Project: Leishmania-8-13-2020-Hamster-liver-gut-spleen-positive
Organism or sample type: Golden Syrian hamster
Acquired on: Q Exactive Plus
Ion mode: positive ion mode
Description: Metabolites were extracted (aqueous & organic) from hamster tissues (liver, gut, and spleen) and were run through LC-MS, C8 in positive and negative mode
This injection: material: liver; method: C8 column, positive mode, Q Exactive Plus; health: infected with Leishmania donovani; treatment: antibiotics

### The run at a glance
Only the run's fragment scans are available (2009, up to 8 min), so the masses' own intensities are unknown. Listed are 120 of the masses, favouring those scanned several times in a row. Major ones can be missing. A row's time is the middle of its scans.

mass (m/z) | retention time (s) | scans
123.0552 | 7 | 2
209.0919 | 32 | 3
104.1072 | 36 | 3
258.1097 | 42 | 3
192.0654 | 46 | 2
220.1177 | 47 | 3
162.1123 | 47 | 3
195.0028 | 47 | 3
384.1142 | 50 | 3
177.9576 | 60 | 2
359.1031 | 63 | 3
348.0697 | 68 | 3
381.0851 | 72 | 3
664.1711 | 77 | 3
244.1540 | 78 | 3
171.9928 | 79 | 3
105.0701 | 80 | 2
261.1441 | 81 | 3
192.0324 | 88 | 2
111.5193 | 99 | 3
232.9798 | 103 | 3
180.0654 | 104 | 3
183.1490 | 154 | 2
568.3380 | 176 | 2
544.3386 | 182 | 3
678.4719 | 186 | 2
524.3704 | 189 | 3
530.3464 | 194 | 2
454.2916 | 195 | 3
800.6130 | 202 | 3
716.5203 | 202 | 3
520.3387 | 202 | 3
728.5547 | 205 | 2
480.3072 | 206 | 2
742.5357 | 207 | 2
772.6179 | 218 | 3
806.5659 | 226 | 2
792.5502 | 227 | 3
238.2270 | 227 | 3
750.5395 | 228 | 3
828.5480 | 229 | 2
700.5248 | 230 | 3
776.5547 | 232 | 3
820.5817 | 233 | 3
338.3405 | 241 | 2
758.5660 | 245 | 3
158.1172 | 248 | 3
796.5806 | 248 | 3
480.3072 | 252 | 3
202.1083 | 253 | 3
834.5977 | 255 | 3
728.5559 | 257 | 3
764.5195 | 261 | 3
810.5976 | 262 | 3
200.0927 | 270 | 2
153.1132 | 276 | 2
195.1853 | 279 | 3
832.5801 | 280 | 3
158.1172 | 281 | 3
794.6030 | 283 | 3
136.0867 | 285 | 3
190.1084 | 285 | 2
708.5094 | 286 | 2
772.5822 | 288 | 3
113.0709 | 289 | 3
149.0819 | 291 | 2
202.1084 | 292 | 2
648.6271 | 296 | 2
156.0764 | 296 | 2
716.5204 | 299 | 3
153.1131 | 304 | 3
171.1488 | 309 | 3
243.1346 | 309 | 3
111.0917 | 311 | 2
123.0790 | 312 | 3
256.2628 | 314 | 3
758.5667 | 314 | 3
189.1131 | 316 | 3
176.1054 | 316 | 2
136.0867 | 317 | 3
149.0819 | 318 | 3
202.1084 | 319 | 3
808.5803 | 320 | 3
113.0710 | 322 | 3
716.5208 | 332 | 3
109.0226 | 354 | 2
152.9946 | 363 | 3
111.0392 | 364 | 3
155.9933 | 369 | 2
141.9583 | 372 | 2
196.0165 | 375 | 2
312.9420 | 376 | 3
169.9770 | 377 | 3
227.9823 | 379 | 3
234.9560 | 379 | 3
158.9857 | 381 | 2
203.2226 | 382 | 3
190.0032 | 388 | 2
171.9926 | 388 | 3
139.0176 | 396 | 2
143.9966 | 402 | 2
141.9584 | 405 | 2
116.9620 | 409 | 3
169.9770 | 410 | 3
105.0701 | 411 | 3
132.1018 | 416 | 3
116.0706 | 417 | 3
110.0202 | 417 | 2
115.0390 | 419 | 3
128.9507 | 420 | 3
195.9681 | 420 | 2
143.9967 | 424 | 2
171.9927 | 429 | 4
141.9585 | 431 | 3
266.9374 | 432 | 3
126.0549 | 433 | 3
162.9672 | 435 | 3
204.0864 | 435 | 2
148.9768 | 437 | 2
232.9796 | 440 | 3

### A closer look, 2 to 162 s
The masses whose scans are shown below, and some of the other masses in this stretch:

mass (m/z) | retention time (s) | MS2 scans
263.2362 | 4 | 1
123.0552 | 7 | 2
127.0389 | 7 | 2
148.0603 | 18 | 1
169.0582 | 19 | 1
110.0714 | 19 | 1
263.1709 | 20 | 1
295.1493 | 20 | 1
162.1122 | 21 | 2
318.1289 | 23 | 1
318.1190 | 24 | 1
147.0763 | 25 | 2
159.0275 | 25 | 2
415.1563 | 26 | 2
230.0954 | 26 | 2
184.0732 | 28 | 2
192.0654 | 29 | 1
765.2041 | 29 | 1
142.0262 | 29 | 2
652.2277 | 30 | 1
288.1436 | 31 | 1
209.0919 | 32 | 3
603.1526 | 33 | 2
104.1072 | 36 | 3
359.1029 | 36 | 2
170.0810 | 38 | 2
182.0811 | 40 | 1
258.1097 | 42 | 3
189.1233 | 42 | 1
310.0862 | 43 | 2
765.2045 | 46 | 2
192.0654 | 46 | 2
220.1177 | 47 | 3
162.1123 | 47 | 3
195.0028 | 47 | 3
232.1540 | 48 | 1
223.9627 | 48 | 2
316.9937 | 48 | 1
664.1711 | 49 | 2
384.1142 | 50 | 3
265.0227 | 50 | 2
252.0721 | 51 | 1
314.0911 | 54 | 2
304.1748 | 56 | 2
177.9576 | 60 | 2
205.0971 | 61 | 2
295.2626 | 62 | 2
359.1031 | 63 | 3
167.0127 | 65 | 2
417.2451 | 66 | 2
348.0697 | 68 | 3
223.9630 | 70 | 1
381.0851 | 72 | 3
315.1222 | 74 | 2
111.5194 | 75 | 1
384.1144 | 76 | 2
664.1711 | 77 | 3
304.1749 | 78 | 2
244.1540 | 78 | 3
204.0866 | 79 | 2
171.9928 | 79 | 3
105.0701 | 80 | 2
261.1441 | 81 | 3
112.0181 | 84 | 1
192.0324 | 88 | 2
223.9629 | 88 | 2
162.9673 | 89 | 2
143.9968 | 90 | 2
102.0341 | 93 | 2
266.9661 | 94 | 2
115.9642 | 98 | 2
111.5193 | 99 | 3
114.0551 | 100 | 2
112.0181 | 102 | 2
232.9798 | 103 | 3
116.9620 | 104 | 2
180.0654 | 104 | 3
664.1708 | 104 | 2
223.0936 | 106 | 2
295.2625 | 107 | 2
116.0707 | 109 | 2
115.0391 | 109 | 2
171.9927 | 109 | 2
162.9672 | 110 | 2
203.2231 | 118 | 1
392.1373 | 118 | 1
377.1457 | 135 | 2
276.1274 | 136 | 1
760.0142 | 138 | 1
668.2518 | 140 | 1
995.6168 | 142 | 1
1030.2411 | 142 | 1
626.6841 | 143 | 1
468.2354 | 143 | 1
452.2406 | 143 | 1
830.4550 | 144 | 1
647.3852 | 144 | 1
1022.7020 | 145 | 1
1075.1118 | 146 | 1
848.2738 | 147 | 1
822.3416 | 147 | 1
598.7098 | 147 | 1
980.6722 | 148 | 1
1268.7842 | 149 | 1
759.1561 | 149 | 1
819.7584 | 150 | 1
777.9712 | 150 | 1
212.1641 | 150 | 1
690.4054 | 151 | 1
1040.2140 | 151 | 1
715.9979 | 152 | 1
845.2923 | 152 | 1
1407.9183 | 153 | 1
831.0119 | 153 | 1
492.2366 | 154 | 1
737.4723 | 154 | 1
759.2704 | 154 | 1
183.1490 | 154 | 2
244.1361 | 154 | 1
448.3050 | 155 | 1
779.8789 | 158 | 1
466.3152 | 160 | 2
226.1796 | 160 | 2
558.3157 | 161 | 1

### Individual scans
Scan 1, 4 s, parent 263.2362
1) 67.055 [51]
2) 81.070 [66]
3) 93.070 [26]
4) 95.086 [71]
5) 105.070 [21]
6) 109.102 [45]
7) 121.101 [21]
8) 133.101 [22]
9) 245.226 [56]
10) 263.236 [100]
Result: Composition C18H31O+; not identified further. Class: Fatty Acyls.
Peak formulas, by exact mass: m/z 263.236 C18H31O+ precursor; m/z 245.226 C18H29+; m/z 133.101 C10H13+; m/z 121.101 C9H13+; m/z 109.102 C8H13+; m/z 105.070 C8H9+; m/z 95.086 C7H11+; m/z 93.070 C7H9+; m/z 81.070 C6H9+; m/z 67.055 C5H7+

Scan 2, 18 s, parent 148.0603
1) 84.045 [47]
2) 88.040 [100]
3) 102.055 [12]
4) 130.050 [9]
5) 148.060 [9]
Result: Composition C5H10NO4+; not identified further. Class: Carboxylic acids and derivatives.
Peak formulas, by exact mass: m/z 148.060 C5H10NO4+ precursor; m/z 130.050 C5H8NO3+; m/z 102.055 C4H8NO2+; m/z 88.040 C3H6NO2+; m/z 84.045 C4H6NO+

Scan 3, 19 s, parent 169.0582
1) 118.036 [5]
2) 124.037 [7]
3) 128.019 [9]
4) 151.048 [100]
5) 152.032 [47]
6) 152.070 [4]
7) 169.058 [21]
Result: C5H10N2O3, seen as [M+Na]+; assigned to Glutamine, NC(=O)CCC(N)C(=O)O. Class: Carboxylic acids and derivatives.
Peak formulas, by exact mass: m/z 169.058 C5H10N2NaO3+ precursor; m/z 152.032 C5H7NNaO3+; m/z 151.048 C5H8N2NaO2+; m/z 124.037 C4H7NNaO2+
Ranked candidates for C5H10N2O3 [M+Na]+: Glutamine, NC(=O)CCC(N)C(=O)O 93%; none of these 7%

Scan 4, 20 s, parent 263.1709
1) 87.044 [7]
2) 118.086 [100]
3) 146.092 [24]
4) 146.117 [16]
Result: Ion formula probably C10H23N4O4+. This ion alone may not settle the call.
Peak formulas, by exact mass: m/z 146.117 C7H16NO2+; m/z 146.092 C5H12N3O2+; m/z 118.086 C5H12NO2+; m/z 87.044 C4H7O2+

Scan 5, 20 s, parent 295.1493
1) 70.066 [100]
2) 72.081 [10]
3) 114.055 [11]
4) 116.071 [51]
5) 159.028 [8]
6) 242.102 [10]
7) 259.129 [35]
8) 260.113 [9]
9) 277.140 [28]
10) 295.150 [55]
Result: Ion C11H23N2O7+, likely [M+H]+ of C11H22N2O7; structure open. Class: Carboxylic acids and derivatives.
Peak formulas, by exact mass: m/z 295.150 C11H23N2O7+ precursor; m/z 277.140 C11H21N2O6+; m/z 260.113 C11H18NO6+; m/z 259.129 C11H19N2O5+; m/z 242.102 C11H16NO5+; m/z 116.071 C5H10NO2+; m/z 114.055 C5H8NO2+; m/z 72.081 C4H10N+; m/z 70.066 C4H8N+
Ranked candidates for C11H22N2O7 [M+H]+: NCCCC(NCC(=O)C(O)C(O)C(O)CO)C(=O)O 15%; NC(CCCNCC(=O)C(O)C(O)C(O)CO)C(=O)O (in silico) 12%; NC(CCCNCC1(O)OCC(O)C(O)C1O)C(=O)O 4%; none of these 69%

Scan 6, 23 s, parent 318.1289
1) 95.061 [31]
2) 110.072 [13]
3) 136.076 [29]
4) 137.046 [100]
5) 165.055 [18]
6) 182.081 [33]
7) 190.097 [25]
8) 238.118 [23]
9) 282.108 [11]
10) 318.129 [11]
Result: Ion formula probably C12H20N3O7+. This spectrum alone may not be enough to confirm it.
Peak formulas, by exact mass: m/z 318.129 C12H20N3O7+ precursor; m/z 282.108 C12H16N3O5+; m/z 238.118 C11H16N3O3+; m/z 190.097 C10H12N3O+; m/z 182.081 C9H12NO3+; m/z 165.055 C9H9O3+; m/z 136.076 C8H10NO+; m/z 110.072 C5H8N3+; m/z 95.061 C5H7N2+
Ranked candidates for C12H19N3O7 [M+H]+: N-(1-Deoxy-1-fructosyl)histidine, O=C(O)C(Cc1c[nH]cn1)NCC1(O)OC(CO)C(O)C1O 16%; <small>D</small>-Fructose-<small>L</small>-histidine, O=C(O)C(Cc1cnc[nH]1)NCC(=O)C(O)C(O)C(O)CO 14%; O=C(O)C(Cc1cnc[nH]1)NCC1(O)OCC(O)C(O)C1O 3%; none of these 67%

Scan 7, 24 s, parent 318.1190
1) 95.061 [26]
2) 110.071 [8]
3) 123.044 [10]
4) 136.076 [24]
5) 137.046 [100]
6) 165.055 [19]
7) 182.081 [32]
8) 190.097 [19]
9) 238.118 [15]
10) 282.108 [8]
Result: Fragments with one fitting formula: 110.071 C5H8N3+, 95.061 C5H7N2+. Ranked ion formulas (unconfirmed): C14H16N5O4+, score 0.41. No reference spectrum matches.

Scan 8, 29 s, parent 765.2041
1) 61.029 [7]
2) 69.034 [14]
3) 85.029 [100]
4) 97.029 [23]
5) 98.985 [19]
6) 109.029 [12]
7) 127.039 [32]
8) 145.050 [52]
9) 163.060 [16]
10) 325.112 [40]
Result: Fragments with one fitting formula: 109.029 C6H5O2+, 97.029 C5H5O2+, 85.029 C4H5O2+, 69.034 C4H5O+, 61.029 C2H5O2+. No formula scored well. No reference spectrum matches.

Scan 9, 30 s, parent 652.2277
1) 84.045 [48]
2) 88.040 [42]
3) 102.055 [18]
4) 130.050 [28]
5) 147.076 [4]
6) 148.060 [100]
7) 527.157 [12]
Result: Fragments with one fitting formula: 130.050 C5H8NO3+, 102.055 C4H8NO2+, 88.040 C3H6NO2+, 84.045 C4H6NO+. Possible markers: 84.045 (glutamate or glutamine fragment). No formula scored well. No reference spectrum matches.

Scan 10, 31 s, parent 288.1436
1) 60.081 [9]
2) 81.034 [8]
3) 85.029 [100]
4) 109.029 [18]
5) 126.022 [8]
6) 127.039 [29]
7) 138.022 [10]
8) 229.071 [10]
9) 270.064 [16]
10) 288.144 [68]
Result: Ion formula probably C13H22NO6+.
Peak formulas, by exact mass: m/z 288.144 C13H22NO6+ precursor; m/z 229.071 C10H13O6+; m/z 127.039 C6H7O3+; m/z 109.029 C6H5O2+; m/z 85.029 C4H5O2+; m/z 81.034 C5H5O+; m/z 60.081 C3H10N+

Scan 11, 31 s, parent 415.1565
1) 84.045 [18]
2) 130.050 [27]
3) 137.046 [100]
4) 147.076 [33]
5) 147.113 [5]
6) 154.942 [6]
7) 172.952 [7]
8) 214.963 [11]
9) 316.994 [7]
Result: Fragments with one fitting formula: 147.113 C6H15N2O2+, 147.076 C5H11N2O3+, 130.050 C5H8NO3+, 84.045 C4H6NO+. Possible markers: 84.045 (glutamate or glutamine fragment). No formula scored well. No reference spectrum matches.

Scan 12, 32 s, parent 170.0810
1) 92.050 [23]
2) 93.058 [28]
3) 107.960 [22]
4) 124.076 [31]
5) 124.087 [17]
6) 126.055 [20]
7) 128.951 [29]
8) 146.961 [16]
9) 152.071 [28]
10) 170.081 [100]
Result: Composition C8H12NO3+; not identified further.
Peak formulas, by exact mass: m/z 170.081 C8H12NO3+ precursor; m/z 152.071 C8H10NO2+; m/z 126.055 C6H8NO2+; m/z 124.076 C7H10NO+; m/z 93.058 C6H7N+•; m/z 92.050 C6H6N+

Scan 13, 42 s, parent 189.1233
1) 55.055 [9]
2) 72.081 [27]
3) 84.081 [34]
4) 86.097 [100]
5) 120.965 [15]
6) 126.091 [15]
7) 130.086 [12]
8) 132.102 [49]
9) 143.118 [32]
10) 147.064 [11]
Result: C8H16N2O3, [M+H]+: Gly-Ile or an isomer (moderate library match). CCC(C)C(NC(=O)CN)C(=O)O.
Peak formulas, by exact mass: m/z 143.118 C7H15N2O+; m/z 132.102 C6H14NO2+; m/z 130.086 C6H12NO2+; m/z 126.091 C7H12NO+; m/z 86.097 C5H12N+; m/z 84.081 C5H10N+; m/z 72.081 C4H10N+; m/z 55.055 C4H7+

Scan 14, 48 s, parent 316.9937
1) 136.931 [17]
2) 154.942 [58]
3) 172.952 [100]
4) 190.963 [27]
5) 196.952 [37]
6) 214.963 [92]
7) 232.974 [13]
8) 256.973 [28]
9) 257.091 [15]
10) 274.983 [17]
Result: Likely inorganic or metal-containing ion.

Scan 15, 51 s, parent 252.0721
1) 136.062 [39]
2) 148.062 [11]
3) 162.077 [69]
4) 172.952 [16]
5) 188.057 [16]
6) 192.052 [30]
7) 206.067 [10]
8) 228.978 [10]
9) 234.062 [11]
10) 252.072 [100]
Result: Composition C9H10N5O4+; not identified further. Class: Carboxylic acids and derivatives.
Peak formulas, by exact mass: m/z 252.072 C9H10N5O4+ precursor; m/z 206.067 C8H8N5O2+; m/z 192.052 C7H6N5O2+; m/z 188.057 C8H6N5O+; m/z 162.077 C7H8N5+; m/z 136.062 C5H6N5+

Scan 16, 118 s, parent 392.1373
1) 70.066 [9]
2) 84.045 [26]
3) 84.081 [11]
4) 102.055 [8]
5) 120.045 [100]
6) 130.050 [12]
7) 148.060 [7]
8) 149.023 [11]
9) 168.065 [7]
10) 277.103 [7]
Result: Fragments with one fitting formula: 130.050 C5H8NO3+, 102.055 C4H8NO2+, 84.081 C5H10N+, 84.045 C4H6NO+, 70.066 C4H8N+. Possible markers: 84.045 (glutamate or glutamine fragment). No formula scored well. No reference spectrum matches.

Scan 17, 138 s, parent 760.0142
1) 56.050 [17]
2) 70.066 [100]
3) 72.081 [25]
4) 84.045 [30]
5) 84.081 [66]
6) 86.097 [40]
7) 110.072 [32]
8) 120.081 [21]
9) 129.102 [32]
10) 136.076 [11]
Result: Fragments with one fitting formula: 120.081 C8H10N+, 110.072 C5H8N3+, 86.097 C5H12N+, 84.081 C5H10N+, 84.045 C4H6NO+, 72.081 C4H10N+, 70.066 C4H8N+, 56.050 C3H6N+. Possible markers: 120.081 (phenylalanine immonium), 110.072 (histidine immonium), 86.097 (leucine or isoleucine immonium). No formula scored well. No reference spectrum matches.

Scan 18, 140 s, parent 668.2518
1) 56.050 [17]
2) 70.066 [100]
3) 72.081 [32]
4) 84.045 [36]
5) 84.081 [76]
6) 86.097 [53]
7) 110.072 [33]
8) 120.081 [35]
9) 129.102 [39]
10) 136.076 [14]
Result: Fragments with one fitting formula: 120.081 C8H10N+, 110.072 C5H8N3+, 86.097 C5H12N+, 84.081 C5H10N+, 84.045 C4H6NO+, 72.081 C4H10N+, 70.066 C4H8N+, 56.050 C3H6N+. Possible markers: 120.081 (phenylalanine immonium), 110.072 (histidine immonium), 86.097 (leucine or isoleucine immonium). No formula scored well. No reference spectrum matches.

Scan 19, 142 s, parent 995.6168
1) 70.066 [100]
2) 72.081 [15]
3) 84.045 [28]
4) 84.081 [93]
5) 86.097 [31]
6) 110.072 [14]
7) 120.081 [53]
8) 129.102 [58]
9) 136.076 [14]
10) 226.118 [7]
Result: Fragments with one fitting formula: 120.081 C8H10N+, 110.072 C5H8N3+, 86.097 C5H12N+, 84.081 C5H10N+, 84.045 C4H6NO+, 72.081 C4H10N+, 70.066 C4H8N+. Possible markers: 120.081 (phenylalanine immonium), 86.097 (leucine or isoleucine immonium), 84.081 (lysine or pipecolate immonium). No formula scored well. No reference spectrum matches.

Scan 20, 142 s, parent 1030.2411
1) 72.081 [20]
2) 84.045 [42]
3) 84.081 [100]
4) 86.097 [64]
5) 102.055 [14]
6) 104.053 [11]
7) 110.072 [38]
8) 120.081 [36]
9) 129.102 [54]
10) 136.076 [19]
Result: Fragments with one fitting formula: 120.081 C8H10N+, 110.072 C5H8N3+, 102.055 C4H8NO2+, 86.097 C5H12N+, 84.081 C5H10N+, 84.045 C4H6NO+, 72.081 C4H10N+. Possible markers: 120.081 (phenylalanine immonium), 110.072 (histidine immonium), 86.097 (leucine or isoleucine immonium). No formula scored well. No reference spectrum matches.

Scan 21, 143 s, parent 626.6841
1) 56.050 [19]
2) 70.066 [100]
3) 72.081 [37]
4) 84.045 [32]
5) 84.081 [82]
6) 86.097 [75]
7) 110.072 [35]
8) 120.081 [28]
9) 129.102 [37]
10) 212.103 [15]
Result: Fragments with one fitting formula: 120.081 C8H10N+, 110.072 C5H8N3+, 86.097 C5H12N+, 84.081 C5H10N+, 84.045 C4H6NO+, 72.081 C4H10N+, 70.066 C4H8N+, 56.050 C3H6N+. Possible markers: 120.081 (phenylalanine immonium), 110.072 (histidine immonium), 84.081 (lysine or pipecolate immonium). No formula scored well. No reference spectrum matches.

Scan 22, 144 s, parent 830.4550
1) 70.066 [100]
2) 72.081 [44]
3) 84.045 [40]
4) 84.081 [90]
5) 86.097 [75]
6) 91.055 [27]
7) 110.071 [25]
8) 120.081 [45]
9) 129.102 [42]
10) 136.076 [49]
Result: Fragments with one fitting formula: 120.081 C8H10N+, 110.071 C5H8N3+, 91.055 C7H7+, 86.097 C5H12N+, 84.081 C5H10N+, 84.045 C4H6NO+, 72.081 C4H10N+, 70.066 C4H8N+. Possible markers: 120.081 (phenylalanine immonium), 110.071 (histidine immonium), 91.055 (benzyl or tropylium). No formula scored well. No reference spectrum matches.

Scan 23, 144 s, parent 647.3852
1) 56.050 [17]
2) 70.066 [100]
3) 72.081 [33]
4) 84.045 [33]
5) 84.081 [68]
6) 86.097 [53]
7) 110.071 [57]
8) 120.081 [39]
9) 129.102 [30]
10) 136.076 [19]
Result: Fragments with one fitting formula: 120.081 C8H10N+, 110.071 C5H8N3+, 86.097 C5H12N+, 84.081 C5H10N+, 84.045 C4H6NO+, 72.081 C4H10N+, 70.066 C4H8N+, 56.050 C3H6N+. Possible markers: 120.081 (phenylalanine immonium), 110.071 (histidine immonium), 86.097 (leucine or isoleucine immonium). No formula scored well. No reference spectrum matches.

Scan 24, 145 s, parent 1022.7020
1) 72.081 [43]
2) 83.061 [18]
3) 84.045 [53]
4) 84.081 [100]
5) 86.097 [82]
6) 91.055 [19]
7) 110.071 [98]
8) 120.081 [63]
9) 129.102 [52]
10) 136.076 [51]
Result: Fragments with one fitting formula: 120.081 C8H10N+, 110.071 C5H8N3+, 91.055 C7H7+, 86.097 C5H12N+, 84.081 C5H10N+, 84.045 C4H6NO+, 83.061 C4H7N2+, 72.081 C4H10N+. Possible markers: 120.081 (phenylalanine immonium), 110.071 (histidine immonium), 91.055 (benzyl or tropylium). No formula scored well. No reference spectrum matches.

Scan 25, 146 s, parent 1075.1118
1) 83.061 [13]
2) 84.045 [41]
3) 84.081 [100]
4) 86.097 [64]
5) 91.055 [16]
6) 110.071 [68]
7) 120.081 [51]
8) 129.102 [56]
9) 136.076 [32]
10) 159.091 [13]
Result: Fragments with one fitting formula: 159.091 C10H11N2+, 120.081 C8H10N+, 110.071 C5H8N3+, 91.055 C7H7+, 86.097 C5H12N+, 84.081 C5H10N+, 84.045 C4H6NO+, 83.061 C4H7N2+. Possible markers: 120.081 (phenylalanine immonium), 110.071 (histidine immonium), 91.055 (benzyl or tropylium). No formula scored well. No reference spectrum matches.

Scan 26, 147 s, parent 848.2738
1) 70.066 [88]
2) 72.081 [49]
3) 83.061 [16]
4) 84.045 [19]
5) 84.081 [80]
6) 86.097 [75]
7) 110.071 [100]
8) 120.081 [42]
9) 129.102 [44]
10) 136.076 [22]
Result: Fragments with one fitting formula: 120.081 C8H10N+, 110.071 C5H8N3+, 86.097 C5H12N+, 84.081 C5H10N+, 84.045 C4H6NO+, 83.061 C4H7N2+, 72.081 C4H10N+, 70.066 C4H8N+. Possible markers: 120.081 (phenylalanine immonium), 110.071 (histidine immonium), 86.097 (leucine or isoleucine immonium). No formula scored well. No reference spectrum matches.

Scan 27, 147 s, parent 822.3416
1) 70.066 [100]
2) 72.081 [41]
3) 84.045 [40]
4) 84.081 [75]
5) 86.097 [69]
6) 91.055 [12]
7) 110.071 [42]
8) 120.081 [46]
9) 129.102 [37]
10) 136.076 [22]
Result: Fragments with one fitting formula: 120.081 C8H10N+, 110.071 C5H8N3+, 91.055 C7H7+, 86.097 C5H12N+, 84.081 C5H10N+, 84.045 C4H6NO+, 72.081 C4H10N+, 70.066 C4H8N+. Possible markers: 120.081 (phenylalanine immonium), 110.071 (histidine immonium), 86.097 (leucine or isoleucine immonium). No formula scored well. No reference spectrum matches.

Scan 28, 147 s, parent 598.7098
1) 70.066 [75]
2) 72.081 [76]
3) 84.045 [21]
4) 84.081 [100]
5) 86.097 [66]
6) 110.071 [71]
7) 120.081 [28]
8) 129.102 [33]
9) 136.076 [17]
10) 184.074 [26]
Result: Fragments with one fitting formula: 120.081 C8H10N+, 110.071 C5H8N3+, 86.097 C5H12N+, 84.081 C5H10N+, 84.045 C4H6NO+, 72.081 C4H10N+, 70.066 C4H8N+. Possible markers: 120.081 (phenylalanine immonium), 110.071 (histidine immonium), 84.081 (lysine or pipecolate immonium). No formula scored well. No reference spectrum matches.

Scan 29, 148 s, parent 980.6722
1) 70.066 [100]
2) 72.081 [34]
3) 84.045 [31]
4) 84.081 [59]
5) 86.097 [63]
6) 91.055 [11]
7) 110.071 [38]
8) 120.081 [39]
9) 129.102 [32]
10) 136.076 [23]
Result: Fragments with one fitting formula: 120.081 C8H10N+, 110.071 C5H8N3+, 91.055 C7H7+, 86.097 C5H12N+, 84.081 C5H10N+, 84.045 C4H6NO+, 72.081 C4H10N+, 70.066 C4H8N+. Possible markers: 120.081 (phenylalanine immonium), 110.071 (histidine immonium), 86.097 (leucine or isoleucine immonium). No formula scored well. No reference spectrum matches.

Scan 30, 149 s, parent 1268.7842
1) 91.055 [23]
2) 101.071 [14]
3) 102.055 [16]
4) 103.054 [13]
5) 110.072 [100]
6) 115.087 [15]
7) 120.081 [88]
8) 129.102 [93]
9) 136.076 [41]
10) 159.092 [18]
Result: Fragments with one fitting formula: 159.092 C10H11N2+, 120.081 C8H10N+, 115.087 C5H11N2O+, 110.072 C5H8N3+, 103.054 C8H7+, 102.055 C4H8NO2+, 101.071 C4H9N2O+, 91.055 C7H7+. Possible markers: 159.092 (tryptophan immonium), 120.081 (phenylalanine immonium), 110.072 (histidine immonium). No formula scored well. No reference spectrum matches.

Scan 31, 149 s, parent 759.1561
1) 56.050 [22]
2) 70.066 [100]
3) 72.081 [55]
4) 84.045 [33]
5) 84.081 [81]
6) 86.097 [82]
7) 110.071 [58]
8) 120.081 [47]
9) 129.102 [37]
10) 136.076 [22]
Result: Fragments with one fitting formula: 120.081 C8H10N+, 110.071 C5H8N3+, 86.097 C5H12N+, 84.081 C5H10N+, 84.045 C4H6NO+, 72.081 C4H10N+, 70.066 C4H8N+, 56.050 C3H6N+. Possible markers: 120.081 (phenylalanine immonium), 110.071 (histidine immonium), 86.097 (leucine or isoleucine immonium). No formula scored well. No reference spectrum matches.

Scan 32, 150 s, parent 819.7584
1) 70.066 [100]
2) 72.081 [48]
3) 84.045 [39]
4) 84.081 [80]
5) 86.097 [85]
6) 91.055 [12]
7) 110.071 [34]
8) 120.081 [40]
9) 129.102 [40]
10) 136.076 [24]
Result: Fragments with one fitting formula: 120.081 C8H10N+, 110.071 C5H8N3+, 91.055 C7H7+, 86.097 C5H12N+, 84.081 C5H10N+, 84.045 C4H6NO+, 72.081 C4H10N+, 70.066 C4H8N+. Possible markers: 120.081 (phenylalanine immonium), 110.071 (histidine immonium), 86.097 (leucine or isoleucine immonium). No formula scored well. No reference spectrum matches.

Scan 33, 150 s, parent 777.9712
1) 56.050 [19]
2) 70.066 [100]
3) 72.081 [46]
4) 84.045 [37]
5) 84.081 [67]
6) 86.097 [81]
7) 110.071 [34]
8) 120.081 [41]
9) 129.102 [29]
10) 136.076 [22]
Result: Fragments with one fitting formula: 120.081 C8H10N+, 110.071 C5H8N3+, 86.097 C5H12N+, 84.081 C5H10N+, 84.045 C4H6NO+, 72.081 C4H10N+, 70.066 C4H8N+, 56.050 C3H6N+. Possible markers: 120.081 (phenylalanine immonium), 110.071 (histidine immonium), 86.097 (leucine or isoleucine immonium). No formula scored well. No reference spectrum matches.

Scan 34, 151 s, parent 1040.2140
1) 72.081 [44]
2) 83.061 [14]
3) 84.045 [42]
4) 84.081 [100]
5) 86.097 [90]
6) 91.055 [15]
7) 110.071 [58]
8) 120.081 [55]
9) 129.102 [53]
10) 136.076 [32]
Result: Fragments with one fitting formula: 120.081 C8H10N+, 110.071 C5H8N3+, 91.055 C7H7+, 86.097 C5H12N+, 84.081 C5H10N+, 84.045 C4H6NO+, 83.061 C4H7N2+, 72.081 C4H10N+. Possible markers: 120.081 (phenylalanine immonium), 110.071 (histidine immonium), 91.055 (benzyl or tropylium). No formula scored well. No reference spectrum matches.

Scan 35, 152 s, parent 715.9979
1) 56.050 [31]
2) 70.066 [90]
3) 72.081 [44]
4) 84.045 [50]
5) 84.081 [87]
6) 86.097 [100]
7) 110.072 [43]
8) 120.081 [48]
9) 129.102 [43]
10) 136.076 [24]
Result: Fragments with one fitting formula: 120.081 C8H10N+, 110.072 C5H8N3+, 86.097 C5H12N+, 84.081 C5H10N+, 84.045 C4H6NO+, 72.081 C4H10N+, 70.066 C4H8N+, 56.050 C3H6N+. Possible markers: 120.081 (phenylalanine immonium), 110.072 (histidine immonium), 86.097 (leucine or isoleucine immonium). No formula scored well. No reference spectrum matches.

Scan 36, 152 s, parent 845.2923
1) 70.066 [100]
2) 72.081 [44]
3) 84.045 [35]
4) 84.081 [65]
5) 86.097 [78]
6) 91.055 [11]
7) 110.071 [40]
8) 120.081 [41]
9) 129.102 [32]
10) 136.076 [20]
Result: Fragments with one fitting formula: 120.081 C8H10N+, 110.071 C5H8N3+, 91.055 C7H7+, 86.097 C5H12N+, 84.081 C5H10N+, 84.045 C4H6NO+, 72.081 C4H10N+, 70.066 C4H8N+. Possible markers: 120.081 (phenylalanine immonium), 110.071 (histidine immonium), 86.097 (leucine or isoleucine immonium). No formula scored well. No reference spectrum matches.

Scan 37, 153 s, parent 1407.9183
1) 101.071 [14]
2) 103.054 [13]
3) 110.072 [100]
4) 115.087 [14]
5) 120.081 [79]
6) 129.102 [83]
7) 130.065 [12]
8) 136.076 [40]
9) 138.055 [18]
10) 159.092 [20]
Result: Fragments with one fitting formula: 159.092 C10H11N2+, 130.065 C9H8N+, 120.081 C8H10N+, 115.087 C5H11N2O+, 110.072 C5H8N3+, 103.054 C8H7+, 101.071 C4H9N2O+. Possible markers: 159.092 (tryptophan immonium), 120.081 (phenylalanine immonium), 110.072 (histidine immonium). No formula scored well. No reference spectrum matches.

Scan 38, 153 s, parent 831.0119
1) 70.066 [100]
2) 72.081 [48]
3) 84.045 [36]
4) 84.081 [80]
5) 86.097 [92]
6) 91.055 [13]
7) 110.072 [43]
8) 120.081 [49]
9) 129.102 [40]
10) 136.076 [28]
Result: Fragments with one fitting formula: 120.081 C8H10N+, 110.072 C5H8N3+, 91.055 C7H7+, 86.097 C5H12N+, 84.081 C5H10N+, 84.045 C4H6NO+, 72.081 C4H10N+, 70.066 C4H8N+. Possible markers: 120.081 (phenylalanine immonium), 110.072 (histidine immonium), 86.097 (leucine or isoleucine immonium). No formula scored well. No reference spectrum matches.

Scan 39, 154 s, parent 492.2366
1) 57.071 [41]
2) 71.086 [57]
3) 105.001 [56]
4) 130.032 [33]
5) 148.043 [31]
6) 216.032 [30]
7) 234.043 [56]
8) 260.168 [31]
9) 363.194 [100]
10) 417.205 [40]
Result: Ion C21H38N3O8S+, likely [M+H]+ of C21H37N3O8S; structure open. Class: Carboxylic acids and derivatives.
Peak formulas, by exact mass: m/z 417.205 C19H33N2O6S+; m/z 363.194 C16H31N2O5S+; m/z 260.168 C13H26NO2S+; m/z 148.043 C5H10NO2S+; m/z 130.032 C5H8NOS+; m/z 105.001 C3H5O2S+; m/z 71.086 C5H11+; m/z 57.071 C4H9+
Ranked candidates for C21H37N3O8S [M+H]+: CCCCC(CC)COC(=O)CCSCC(NC(=O)CCC(N)C(=O)O)C(=O)NCC(=O)O (in silico) 13%; CCCCCCCCOC(=O)CCSCC(NC(=O)CCC(N)C(=O)O)C(=O)NCC(=O)O (in silico) 4%; none of these 83%

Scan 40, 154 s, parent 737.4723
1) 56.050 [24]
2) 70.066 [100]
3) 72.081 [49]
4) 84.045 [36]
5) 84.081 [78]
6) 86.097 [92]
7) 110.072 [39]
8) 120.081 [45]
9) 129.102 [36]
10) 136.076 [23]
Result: Fragments with one fitting formula: 120.081 C8H10N+, 110.072 C5H8N3+, 86.097 C5H12N+, 84.081 C5H10N+, 84.045 C4H6NO+, 72.081 C4H10N+, 70.066 C4H8N+, 56.050 C3H6N+. Possible markers: 120.081 (phenylalanine immonium), 110.072 (histidine immonium), 86.097 (leucine or isoleucine immonium). Ranked ion formulas (unconfirmed): C43H65N2O8+, score 0.08. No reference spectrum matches.

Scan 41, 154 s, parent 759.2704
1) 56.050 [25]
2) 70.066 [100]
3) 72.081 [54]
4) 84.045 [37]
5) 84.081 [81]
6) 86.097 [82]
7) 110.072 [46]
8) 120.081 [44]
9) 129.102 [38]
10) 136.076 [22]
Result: Fragments with one fitting formula: 120.081 C8H10N+, 110.072 C5H8N3+, 86.097 C5H12N+, 84.081 C5H10N+, 84.045 C4H6NO+, 72.081 C4H10N+, 70.066 C4H8N+, 56.050 C3H6N+. Possible markers: 120.081 (phenylalanine immonium), 110.072 (histidine immonium), 84.081 (lysine or pipecolate immonium). No formula scored well. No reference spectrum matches.

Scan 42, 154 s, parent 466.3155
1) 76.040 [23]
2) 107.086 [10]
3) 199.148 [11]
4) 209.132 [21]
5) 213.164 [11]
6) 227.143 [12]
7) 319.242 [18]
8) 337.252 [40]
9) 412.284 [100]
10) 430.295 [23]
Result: [M+H]+ of glycocholic acid (C26H43NO6); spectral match. CC(CCC(=O)NCC(=O)O)C1CCC2C3C(O)CC4CC(O)CCC4(C)C3CC(O)C12C. Belongs to Lipids and lipid-like molecules > Steroids and steroid derivatives.
Peak formulas, by exact mass: m/z 430.295 C26H40NO4+; m/z 412.284 C26H38NO3+; m/z 337.252 C24H33O+; m/z 319.242 C24H31+; m/z 227.143 C16H19O+; m/z 213.164 C16H21+; m/z 209.132 C16H17+; m/z 199.148 C15H19+; m/z 107.086 C8H11+; m/z 76.040 C2H6NO2+

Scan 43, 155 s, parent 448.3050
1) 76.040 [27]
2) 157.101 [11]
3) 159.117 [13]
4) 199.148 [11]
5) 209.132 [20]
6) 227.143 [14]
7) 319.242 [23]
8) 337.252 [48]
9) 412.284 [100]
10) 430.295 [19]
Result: Comes out with scan 42, and together they fit one molecule, C26H43NO6, as [M+H]+ there and [M+H-H2O]+ here. So this ion is probably C26H42NO5+.
Peak formulas, by exact mass: m/z 430.295 C26H40NO4+; m/z 412.284 C26H38NO3+; m/z 337.252 C24H33O+; m/z 319.242 C24H31+; m/z 227.143 C16H19O+; m/z 209.132 C16H17+; m/z 199.148 C15H19+; m/z 159.117 C12H15+; m/z 157.101 C12H13+; m/z 76.040 C2H6NO2+

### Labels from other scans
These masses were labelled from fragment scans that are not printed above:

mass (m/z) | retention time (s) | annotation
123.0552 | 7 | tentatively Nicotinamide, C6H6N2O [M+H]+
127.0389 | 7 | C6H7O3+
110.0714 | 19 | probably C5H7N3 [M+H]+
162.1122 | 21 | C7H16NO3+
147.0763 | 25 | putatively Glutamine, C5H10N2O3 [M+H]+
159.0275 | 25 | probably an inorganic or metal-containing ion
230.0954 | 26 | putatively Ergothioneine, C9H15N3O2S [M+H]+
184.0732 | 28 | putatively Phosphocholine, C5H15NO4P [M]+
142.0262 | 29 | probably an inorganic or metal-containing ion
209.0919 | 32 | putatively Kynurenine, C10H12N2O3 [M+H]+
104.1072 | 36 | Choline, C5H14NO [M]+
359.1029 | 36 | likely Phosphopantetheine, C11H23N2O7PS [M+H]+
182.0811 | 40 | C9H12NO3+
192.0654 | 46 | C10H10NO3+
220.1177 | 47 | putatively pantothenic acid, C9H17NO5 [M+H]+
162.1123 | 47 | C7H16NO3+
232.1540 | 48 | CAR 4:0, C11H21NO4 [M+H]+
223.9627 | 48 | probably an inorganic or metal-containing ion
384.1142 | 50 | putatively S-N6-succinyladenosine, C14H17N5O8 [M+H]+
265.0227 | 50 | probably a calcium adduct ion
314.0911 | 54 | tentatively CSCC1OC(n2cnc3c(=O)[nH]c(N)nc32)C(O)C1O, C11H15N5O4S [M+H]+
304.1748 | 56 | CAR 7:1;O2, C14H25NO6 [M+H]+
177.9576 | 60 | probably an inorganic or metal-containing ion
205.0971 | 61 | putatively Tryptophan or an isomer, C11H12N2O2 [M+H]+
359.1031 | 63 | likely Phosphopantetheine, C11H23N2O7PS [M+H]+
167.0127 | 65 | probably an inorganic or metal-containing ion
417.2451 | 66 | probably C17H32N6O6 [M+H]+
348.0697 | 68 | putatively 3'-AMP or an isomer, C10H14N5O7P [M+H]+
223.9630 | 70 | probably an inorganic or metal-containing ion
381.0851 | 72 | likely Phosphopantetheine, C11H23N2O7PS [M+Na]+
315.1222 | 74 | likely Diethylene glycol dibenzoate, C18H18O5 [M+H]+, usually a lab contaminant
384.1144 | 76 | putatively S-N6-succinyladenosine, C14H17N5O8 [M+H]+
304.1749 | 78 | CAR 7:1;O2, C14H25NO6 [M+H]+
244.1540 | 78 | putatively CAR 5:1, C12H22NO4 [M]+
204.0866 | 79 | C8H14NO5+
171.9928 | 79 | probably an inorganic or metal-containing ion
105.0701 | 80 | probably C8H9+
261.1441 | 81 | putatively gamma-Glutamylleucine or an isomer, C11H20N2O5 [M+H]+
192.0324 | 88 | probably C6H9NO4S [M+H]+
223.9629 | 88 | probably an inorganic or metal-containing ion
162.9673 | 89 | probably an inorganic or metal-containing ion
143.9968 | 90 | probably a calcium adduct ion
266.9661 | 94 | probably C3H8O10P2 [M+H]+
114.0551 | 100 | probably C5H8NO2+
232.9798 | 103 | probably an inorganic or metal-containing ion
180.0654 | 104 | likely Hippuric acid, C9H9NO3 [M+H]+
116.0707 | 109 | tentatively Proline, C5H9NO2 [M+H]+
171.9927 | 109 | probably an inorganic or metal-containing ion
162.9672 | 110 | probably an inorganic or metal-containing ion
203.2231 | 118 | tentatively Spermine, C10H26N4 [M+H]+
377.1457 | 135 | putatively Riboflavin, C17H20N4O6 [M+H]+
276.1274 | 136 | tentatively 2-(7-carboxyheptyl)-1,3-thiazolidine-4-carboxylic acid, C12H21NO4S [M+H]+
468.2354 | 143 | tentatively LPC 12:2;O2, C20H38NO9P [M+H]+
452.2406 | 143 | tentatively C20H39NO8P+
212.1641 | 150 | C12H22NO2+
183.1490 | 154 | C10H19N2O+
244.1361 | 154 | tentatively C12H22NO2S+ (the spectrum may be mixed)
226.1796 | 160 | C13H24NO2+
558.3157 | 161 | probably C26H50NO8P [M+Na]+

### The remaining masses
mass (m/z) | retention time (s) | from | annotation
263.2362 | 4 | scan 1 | C18H31O+
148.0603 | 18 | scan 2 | C5H10NO4+
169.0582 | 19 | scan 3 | Glutamine, C5H10N2O3 [M+Na]+
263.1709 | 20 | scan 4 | tentatively C10H23N4O4+
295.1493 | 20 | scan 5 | probably C11H22N2O7 [M+H]+
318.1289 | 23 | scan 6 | tentatively C12H20N3O7+
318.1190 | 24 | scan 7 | unassigned
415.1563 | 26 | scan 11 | unassigned
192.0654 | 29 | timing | probably [M+H-NH3]+ of the molecule that gives 209.0919 (putatively Kynurenine)
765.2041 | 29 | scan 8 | unassigned
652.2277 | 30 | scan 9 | unassigned
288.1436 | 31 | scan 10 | tentatively C13H22NO6+
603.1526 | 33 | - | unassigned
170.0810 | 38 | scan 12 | C8H12NO3+
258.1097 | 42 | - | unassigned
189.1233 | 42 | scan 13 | tentatively Gly-Ile or an isomer, C8H16N2O3 [M+H]+
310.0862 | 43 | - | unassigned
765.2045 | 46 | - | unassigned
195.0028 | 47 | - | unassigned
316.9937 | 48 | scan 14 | probably an inorganic or metal-containing ion
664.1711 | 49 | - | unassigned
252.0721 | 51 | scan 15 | C9H10N5O4+
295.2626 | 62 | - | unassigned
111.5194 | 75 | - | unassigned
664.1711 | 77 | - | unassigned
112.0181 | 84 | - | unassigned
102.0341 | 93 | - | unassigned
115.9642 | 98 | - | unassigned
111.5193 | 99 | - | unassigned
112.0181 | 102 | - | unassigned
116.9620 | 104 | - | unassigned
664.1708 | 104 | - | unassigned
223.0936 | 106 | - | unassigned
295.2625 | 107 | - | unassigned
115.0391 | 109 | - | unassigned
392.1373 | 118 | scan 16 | unassigned
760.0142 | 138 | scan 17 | unassigned
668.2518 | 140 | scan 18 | unassigned
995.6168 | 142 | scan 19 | unassigned
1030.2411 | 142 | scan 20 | unassigned
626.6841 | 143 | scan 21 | unassigned
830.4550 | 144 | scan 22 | unassigned
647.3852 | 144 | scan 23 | unassigned
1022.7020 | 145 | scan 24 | unassigned
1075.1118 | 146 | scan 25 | unassigned
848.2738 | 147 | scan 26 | unassigned
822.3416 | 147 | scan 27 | unassigned
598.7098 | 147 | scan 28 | unassigned
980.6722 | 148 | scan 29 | unassigned
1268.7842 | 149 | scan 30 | unassigned
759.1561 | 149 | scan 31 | unassigned
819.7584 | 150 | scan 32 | unassigned
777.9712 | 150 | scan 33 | unassigned
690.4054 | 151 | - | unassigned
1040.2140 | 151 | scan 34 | unassigned
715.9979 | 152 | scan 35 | unassigned
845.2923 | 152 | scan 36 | unassigned
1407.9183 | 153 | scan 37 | unassigned
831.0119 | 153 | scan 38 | unassigned
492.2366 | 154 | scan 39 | probably C21H37N3O8S [M+H]+
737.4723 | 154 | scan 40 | unassigned
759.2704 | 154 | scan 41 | unassigned
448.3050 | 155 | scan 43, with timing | probably [M+H-H2O]+ of the molecule that gives 466.3152 (putatively glycocholic acid)
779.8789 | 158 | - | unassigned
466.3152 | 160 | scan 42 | putatively glycocholic acid, C26H43NO6 [M+H]+

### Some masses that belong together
- At 32 s, 2 masses probably come from one molecule, putatively Kynurenine (C10H12N2O3): 209.0919 [M+H]+ and 192.0654 [M+H-NH3]+.
- At 160 s, 2 masses probably come from one molecule, putatively glycocholic acid (C26H43NO6): 466.3152 [M+H]+ and 448.3050 [M+H-H2O]+.